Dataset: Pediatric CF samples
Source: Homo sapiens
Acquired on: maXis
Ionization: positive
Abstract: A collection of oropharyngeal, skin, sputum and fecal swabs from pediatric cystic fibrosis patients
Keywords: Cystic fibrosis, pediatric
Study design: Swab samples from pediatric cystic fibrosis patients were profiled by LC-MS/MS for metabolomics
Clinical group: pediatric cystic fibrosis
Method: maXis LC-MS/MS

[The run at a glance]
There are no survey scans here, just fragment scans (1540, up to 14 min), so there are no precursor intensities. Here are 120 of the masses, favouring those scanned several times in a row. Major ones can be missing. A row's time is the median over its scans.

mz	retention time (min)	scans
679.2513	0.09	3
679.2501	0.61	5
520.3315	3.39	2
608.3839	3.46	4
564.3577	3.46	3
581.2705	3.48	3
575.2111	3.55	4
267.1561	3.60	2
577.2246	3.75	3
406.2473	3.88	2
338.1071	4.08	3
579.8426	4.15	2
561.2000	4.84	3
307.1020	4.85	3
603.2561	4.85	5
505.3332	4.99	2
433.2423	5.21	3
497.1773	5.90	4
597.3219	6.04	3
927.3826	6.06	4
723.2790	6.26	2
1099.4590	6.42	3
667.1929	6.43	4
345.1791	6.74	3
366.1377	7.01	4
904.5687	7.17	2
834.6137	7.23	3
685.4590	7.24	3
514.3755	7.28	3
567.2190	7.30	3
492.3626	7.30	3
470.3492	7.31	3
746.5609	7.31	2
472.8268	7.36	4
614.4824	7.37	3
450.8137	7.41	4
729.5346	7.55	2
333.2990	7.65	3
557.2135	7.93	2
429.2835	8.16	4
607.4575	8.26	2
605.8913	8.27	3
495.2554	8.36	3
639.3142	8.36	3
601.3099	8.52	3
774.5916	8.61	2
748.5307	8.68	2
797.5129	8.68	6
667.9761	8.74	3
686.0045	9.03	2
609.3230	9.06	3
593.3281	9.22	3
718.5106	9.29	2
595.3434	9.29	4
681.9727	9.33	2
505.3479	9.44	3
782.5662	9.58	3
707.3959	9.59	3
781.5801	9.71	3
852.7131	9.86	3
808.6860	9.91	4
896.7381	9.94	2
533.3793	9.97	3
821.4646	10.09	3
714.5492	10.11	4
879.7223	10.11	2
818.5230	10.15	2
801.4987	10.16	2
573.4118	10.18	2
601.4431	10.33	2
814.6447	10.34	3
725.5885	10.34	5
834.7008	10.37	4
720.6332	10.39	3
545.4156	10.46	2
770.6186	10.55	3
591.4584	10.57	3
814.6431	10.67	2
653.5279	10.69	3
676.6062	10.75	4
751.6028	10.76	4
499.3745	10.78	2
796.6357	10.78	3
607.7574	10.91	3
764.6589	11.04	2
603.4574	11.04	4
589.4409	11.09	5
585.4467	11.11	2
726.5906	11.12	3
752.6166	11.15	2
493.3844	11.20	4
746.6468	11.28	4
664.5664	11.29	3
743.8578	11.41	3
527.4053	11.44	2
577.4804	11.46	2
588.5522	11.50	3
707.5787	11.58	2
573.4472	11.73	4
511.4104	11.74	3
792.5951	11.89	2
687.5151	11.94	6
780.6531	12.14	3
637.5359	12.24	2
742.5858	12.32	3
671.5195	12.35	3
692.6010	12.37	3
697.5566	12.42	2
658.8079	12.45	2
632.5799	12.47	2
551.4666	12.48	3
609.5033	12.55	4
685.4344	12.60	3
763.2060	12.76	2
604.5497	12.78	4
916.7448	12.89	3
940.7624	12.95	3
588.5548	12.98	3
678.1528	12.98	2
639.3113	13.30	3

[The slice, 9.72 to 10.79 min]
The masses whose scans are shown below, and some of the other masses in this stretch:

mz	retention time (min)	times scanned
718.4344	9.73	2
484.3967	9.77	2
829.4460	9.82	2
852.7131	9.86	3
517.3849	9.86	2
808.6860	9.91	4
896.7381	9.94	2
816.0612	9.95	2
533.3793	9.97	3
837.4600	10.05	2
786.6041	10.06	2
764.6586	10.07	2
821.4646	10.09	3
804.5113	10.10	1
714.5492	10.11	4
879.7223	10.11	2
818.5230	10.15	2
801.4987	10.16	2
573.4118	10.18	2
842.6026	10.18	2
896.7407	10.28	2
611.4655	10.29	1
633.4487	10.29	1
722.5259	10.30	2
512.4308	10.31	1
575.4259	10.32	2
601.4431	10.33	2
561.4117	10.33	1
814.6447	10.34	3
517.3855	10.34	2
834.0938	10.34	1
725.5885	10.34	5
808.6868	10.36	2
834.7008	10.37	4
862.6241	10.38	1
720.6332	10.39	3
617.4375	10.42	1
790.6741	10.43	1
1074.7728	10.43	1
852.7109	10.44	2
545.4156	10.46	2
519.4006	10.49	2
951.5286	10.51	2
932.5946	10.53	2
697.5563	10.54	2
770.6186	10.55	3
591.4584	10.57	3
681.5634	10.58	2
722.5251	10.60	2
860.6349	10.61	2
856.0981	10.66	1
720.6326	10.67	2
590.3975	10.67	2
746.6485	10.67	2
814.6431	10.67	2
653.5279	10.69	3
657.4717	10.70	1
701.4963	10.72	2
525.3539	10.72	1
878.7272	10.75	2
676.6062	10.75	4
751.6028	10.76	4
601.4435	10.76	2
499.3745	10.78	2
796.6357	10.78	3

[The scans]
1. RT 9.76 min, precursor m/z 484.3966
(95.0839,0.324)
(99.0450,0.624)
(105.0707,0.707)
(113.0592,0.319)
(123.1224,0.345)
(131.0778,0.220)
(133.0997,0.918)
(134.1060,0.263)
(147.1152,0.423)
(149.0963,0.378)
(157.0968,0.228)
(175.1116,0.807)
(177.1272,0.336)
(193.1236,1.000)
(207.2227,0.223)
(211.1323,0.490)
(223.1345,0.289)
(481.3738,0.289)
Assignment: Ion formula probably C28H54NO5+. A better scan would help confirm this.

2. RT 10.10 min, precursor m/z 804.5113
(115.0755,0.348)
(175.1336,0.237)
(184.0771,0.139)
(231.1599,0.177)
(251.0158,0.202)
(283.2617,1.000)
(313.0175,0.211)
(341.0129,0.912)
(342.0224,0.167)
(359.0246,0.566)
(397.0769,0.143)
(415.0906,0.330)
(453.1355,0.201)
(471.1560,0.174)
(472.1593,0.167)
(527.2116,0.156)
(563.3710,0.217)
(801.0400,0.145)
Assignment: Low-mass fragments fit 115.0755 C6H11O2+.

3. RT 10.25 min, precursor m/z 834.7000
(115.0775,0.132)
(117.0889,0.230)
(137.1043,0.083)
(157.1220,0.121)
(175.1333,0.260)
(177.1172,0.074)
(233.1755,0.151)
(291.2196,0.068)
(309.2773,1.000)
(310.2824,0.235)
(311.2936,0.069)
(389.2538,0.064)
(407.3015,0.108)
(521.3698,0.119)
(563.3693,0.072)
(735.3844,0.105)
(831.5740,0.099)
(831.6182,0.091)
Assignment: Low-mass fragments fit 157.1220 C9H17O2+.

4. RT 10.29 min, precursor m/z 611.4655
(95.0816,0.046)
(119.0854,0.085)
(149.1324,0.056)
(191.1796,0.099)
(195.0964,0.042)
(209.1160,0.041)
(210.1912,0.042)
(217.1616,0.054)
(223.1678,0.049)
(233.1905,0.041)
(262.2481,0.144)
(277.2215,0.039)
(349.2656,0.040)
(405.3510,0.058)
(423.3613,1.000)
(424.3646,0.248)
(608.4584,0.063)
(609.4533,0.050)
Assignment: Ion formula probably C39H63O5+.
Annotated peaks:
- m/z 423.3613 C30H47O+
- m/z 405.3510 C30H45+
- m/z 233.1905 C16H25O+
- m/z 223.1678 C14H23O2+
- m/z 209.1160 C12H17O3+
- m/z 191.1796 C14H23+
- m/z 149.1324 C11H17+
- m/z 119.0854 C9H11+

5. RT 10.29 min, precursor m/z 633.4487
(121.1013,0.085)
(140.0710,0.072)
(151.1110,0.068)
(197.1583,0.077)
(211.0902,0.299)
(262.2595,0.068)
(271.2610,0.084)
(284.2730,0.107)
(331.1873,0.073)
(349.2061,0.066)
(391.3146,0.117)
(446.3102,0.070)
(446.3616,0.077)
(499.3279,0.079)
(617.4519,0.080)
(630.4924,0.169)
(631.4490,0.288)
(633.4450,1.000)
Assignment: Ion formula probably C39H62NaO5+. Another ion of the same compound would help confirm this.

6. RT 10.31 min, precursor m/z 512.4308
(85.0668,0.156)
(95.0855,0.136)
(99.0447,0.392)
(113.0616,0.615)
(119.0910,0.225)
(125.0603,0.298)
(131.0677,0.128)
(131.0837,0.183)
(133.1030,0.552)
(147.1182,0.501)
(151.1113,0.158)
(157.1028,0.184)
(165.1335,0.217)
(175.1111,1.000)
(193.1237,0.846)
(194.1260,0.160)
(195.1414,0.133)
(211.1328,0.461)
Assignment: Ion formula probably C30H58NO5+. A better scan would help confirm this.

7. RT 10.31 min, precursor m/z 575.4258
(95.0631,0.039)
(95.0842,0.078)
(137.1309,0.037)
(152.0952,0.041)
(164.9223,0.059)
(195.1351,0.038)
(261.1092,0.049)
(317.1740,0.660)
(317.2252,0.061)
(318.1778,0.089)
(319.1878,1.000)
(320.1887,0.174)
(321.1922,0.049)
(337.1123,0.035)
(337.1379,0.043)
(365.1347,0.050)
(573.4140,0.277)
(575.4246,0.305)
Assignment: Ion formula probably C33H60NaO6+.

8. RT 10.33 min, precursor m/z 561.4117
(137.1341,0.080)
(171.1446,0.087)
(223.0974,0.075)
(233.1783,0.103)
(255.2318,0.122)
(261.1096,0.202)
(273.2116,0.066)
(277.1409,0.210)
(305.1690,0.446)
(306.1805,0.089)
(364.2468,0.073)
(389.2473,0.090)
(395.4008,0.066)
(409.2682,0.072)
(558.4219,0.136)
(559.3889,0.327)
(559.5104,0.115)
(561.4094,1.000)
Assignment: Ion formula probably C32H58NaO6+. A better scan would help confirm this.

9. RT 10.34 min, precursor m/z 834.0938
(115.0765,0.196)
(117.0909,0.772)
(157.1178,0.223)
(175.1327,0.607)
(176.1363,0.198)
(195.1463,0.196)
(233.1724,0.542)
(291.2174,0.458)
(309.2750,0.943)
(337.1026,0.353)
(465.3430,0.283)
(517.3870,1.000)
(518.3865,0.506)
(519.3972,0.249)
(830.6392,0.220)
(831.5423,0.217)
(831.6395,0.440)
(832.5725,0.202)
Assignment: Low-mass fragments fit 117.0909 C6H13O2+.

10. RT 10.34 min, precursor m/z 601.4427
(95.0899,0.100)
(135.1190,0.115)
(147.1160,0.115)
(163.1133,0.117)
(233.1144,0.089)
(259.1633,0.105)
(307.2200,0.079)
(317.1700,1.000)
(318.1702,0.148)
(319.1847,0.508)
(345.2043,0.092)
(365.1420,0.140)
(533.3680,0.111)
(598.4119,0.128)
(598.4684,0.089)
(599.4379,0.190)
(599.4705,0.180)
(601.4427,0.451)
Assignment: Ion formula probably C37H61O6+. A better scan would help confirm this. Some main peaks are unassigned, so the spectrum may be mixed.

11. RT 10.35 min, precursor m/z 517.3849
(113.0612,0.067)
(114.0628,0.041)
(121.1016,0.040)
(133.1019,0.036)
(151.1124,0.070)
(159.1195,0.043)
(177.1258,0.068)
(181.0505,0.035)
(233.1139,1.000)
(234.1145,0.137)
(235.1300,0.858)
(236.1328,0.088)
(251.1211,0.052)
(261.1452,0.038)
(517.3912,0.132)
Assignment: Ion formula probably C30H54NaO5+. Another ion of the same compound would help confirm this.
Annotated peaks:
- m/z 235.1300 C12H20NaO3+
- m/z 233.1139 C12H18NaO3+

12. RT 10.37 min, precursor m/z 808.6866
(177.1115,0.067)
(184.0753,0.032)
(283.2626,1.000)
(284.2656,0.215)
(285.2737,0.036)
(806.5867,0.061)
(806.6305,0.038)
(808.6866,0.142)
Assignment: [M+NH4]+ of C45H90O10; a weak lead is CCCCCCCCCCCCCCCC(=O)OCCOCCOCCOCCOCCOCCOCCOCCOCCCCCCCCCCCCC or something close to it. A better scan would help confirm this.
Annotated peaks:
- m/z 808.6866 precursor
- m/z 283.2626 C18H35O2+

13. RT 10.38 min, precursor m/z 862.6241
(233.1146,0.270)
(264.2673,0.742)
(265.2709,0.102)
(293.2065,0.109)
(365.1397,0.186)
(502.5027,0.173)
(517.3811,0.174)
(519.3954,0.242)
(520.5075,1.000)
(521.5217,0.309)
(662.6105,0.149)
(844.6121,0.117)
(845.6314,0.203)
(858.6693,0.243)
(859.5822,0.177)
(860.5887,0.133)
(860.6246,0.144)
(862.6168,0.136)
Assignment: Probably Hex2Cer 34:1;O2, C46H87NO13, as [M+H]+.

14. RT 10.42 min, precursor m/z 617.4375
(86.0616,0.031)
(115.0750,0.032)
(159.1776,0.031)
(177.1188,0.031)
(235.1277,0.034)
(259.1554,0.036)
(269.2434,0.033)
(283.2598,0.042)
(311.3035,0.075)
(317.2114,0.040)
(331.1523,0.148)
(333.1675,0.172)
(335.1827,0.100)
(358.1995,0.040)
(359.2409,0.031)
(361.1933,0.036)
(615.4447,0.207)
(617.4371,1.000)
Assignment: Ion formula probably C35H62NaO7+. Another ion of the same compound would help confirm this.

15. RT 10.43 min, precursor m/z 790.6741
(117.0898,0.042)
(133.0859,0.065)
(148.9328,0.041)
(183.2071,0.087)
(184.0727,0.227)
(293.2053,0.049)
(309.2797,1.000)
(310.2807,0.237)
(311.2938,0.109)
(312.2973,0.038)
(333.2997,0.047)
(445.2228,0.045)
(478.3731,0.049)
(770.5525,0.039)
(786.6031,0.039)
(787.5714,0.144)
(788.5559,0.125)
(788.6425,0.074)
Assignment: Ion formula probably C45H92NO9+. A better scan would help confirm this.

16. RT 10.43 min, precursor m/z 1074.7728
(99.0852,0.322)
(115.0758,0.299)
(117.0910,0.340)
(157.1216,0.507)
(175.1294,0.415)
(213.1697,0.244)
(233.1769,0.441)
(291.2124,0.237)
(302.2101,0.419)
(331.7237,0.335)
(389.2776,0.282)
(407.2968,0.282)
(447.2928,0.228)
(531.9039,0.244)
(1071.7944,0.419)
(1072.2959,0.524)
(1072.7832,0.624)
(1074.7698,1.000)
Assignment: Low-mass fragments fit 117.0910 C6H13O2+, 115.0758 C6H11O2+.

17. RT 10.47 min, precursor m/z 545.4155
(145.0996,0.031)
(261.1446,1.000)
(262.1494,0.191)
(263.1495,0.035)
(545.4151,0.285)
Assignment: Ion formula probably C32H58NaO5+.
Annotated peaks:
- m/z 545.4151 precursor
- m/z 261.1446 C14H22NaO3+

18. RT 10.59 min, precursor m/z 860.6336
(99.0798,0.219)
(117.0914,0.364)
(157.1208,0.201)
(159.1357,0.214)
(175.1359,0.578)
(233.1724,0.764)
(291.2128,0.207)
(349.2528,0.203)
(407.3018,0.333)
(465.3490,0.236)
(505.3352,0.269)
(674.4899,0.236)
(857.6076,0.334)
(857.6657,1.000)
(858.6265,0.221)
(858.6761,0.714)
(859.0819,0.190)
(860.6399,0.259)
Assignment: Low-mass fragments fit 117.0914 C6H13O2+.

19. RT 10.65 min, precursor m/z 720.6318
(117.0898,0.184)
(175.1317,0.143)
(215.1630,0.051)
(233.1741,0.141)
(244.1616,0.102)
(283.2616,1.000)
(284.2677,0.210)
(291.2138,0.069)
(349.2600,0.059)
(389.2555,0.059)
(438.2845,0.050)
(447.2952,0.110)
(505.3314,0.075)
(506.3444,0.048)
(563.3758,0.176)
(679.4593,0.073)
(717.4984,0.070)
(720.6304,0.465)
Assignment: [M+NH4]+ of C41H82O8; a weak lead is CCCCCCCCCCCCCCCC(=O)OCCOCCOCCOCCOCCOCCOCCCCCCCCCCCCC or something close to it. A better scan would help confirm this.
Annotated peaks:
- m/z 720.6304 precursor
- m/z 283.2616 C18H35O2+
- m/z 233.1741 C12H25O4+
- m/z 215.1630 C12H23O3+
- m/z 175.1317 C9H19O3+
- m/z 117.0898 C6H13O2+

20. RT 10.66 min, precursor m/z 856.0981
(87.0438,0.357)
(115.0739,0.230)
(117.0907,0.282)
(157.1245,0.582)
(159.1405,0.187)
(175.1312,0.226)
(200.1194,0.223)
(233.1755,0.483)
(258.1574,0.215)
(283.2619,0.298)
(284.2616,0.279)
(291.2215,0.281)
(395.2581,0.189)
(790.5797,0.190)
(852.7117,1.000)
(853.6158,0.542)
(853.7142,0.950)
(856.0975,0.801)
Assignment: Low-mass fragments fit 117.0907 C6H13O2+, 87.0438 C4H7O2+.

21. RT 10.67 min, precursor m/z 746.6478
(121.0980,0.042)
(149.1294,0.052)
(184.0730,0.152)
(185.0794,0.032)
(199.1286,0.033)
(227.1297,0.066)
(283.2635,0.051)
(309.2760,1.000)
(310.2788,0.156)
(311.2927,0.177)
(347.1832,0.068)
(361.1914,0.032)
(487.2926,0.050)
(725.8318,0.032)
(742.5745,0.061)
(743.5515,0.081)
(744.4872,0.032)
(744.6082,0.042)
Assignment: Ion formula probably C43H88NO8+. Another ion of the same compound would help confirm this.

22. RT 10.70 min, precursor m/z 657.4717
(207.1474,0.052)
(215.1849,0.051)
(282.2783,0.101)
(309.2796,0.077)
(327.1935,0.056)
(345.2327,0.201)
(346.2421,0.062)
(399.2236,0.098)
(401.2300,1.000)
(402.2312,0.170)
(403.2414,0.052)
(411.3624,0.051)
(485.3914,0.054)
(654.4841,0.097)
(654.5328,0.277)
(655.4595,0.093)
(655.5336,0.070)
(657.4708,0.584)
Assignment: Ion formula probably C40H65O7+. A better scan would help confirm this.
Annotated peaks:
- m/z 657.4708 precursor
- m/z 411.3624 C29H47O+
- m/z 401.2300 C24H33O5+
- m/z 327.1935 C21H27O3+

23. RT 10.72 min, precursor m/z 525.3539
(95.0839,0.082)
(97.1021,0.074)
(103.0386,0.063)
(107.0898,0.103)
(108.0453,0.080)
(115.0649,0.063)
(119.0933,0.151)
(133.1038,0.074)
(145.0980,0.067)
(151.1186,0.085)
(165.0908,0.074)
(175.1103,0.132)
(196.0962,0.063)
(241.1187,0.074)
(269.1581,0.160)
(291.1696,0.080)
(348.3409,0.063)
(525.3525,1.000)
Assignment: Ion formula probably C31H50NaO5+.

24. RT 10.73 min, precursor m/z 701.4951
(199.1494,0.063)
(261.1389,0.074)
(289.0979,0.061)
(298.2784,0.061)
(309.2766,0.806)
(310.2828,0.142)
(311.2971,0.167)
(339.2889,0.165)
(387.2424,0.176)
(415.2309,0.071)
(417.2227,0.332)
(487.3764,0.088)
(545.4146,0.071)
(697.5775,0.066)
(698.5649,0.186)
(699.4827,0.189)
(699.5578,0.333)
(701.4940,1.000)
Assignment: Ion formula probably C42H69O8+. A better scan would help confirm this.

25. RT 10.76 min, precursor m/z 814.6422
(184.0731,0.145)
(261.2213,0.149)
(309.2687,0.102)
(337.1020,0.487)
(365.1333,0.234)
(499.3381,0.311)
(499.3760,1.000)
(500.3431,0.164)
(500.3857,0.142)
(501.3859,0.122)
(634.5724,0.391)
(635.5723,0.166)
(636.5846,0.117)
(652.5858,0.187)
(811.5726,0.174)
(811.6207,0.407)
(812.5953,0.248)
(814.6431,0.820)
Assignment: Ion formula probably C46H88NO10+. A better scan would help confirm this.

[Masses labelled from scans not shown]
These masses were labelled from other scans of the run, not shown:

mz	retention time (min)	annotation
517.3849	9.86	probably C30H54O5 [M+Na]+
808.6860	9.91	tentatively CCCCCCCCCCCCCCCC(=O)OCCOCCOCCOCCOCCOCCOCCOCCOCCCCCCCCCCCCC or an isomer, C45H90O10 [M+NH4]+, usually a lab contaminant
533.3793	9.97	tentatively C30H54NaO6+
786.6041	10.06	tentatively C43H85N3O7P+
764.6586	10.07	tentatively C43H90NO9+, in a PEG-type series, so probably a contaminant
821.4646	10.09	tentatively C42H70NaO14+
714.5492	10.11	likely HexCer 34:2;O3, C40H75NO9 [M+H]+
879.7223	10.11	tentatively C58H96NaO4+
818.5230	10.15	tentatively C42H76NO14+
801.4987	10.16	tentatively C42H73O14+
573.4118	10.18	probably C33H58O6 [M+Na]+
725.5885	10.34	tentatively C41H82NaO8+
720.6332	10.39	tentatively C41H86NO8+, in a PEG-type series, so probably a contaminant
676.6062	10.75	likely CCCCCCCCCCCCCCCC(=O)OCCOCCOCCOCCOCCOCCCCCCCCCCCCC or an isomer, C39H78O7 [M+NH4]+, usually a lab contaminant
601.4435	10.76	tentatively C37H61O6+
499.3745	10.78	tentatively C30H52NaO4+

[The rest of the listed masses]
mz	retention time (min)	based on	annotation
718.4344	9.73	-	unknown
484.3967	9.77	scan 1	tentatively C28H54NO5+
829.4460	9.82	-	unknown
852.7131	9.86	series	likely a PEG-type polymer or detergent, one of a series 44.026 Da apart in neutral mass
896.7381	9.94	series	likely a PEG-type polymer or detergent, one of a series 44.026 Da apart in neutral mass
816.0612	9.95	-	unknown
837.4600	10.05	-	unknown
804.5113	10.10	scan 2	unknown
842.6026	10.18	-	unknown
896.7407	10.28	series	likely a PEG-type polymer or detergent, one of a series 44.026 Da apart in neutral mass
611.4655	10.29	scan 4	tentatively C39H63O5+
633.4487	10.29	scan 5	tentatively C39H62NaO5+
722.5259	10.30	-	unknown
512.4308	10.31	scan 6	tentatively C30H58NO5+
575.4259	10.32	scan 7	tentatively C33H60NaO6+
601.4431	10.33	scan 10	tentatively C37H61O6+ (the spectrum may be mixed)
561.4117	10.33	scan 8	tentatively C32H58NaO6+
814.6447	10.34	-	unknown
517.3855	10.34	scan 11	tentatively C30H54NaO5+
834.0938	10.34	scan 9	unknown
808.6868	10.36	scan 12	tentatively CCCCCCCCCCCCCCCC(=O)OCCOCCOCCOCCOCCOCCOCCOCCOCCCCCCCCCCCCC or an isomer, C45H90O10 [M+NH4]+, usually a lab contaminant
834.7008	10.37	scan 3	unknown
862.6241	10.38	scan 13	likely Hex2Cer 34:1;O2, C46H87NO13 [M+H]+
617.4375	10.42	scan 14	tentatively C35H62NaO7+
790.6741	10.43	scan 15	tentatively C45H92NO9+
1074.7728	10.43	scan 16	unknown
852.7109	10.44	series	likely a PEG-type polymer or detergent, one of a series 44.026 Da apart in neutral mass
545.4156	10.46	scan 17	tentatively C32H58NaO5+
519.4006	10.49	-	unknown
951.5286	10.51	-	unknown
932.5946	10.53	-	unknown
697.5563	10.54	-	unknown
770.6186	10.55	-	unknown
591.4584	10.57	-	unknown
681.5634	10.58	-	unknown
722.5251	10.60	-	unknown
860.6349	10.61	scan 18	unknown
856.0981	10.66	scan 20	unknown
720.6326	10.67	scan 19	tentatively CCCCCCCCCCCCCCCC(=O)OCCOCCOCCOCCOCCOCCOCCCCCCCCCCCCC or an isomer, C41H82O8 [M+NH4]+, usually a lab contaminant
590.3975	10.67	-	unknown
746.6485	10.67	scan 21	tentatively C43H88NO8+
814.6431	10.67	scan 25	tentatively C46H88NO10+
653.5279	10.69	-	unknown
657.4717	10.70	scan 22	tentatively C40H65O7+
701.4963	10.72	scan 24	tentatively C42H69O8+
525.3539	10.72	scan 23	tentatively C31H50NaO5+
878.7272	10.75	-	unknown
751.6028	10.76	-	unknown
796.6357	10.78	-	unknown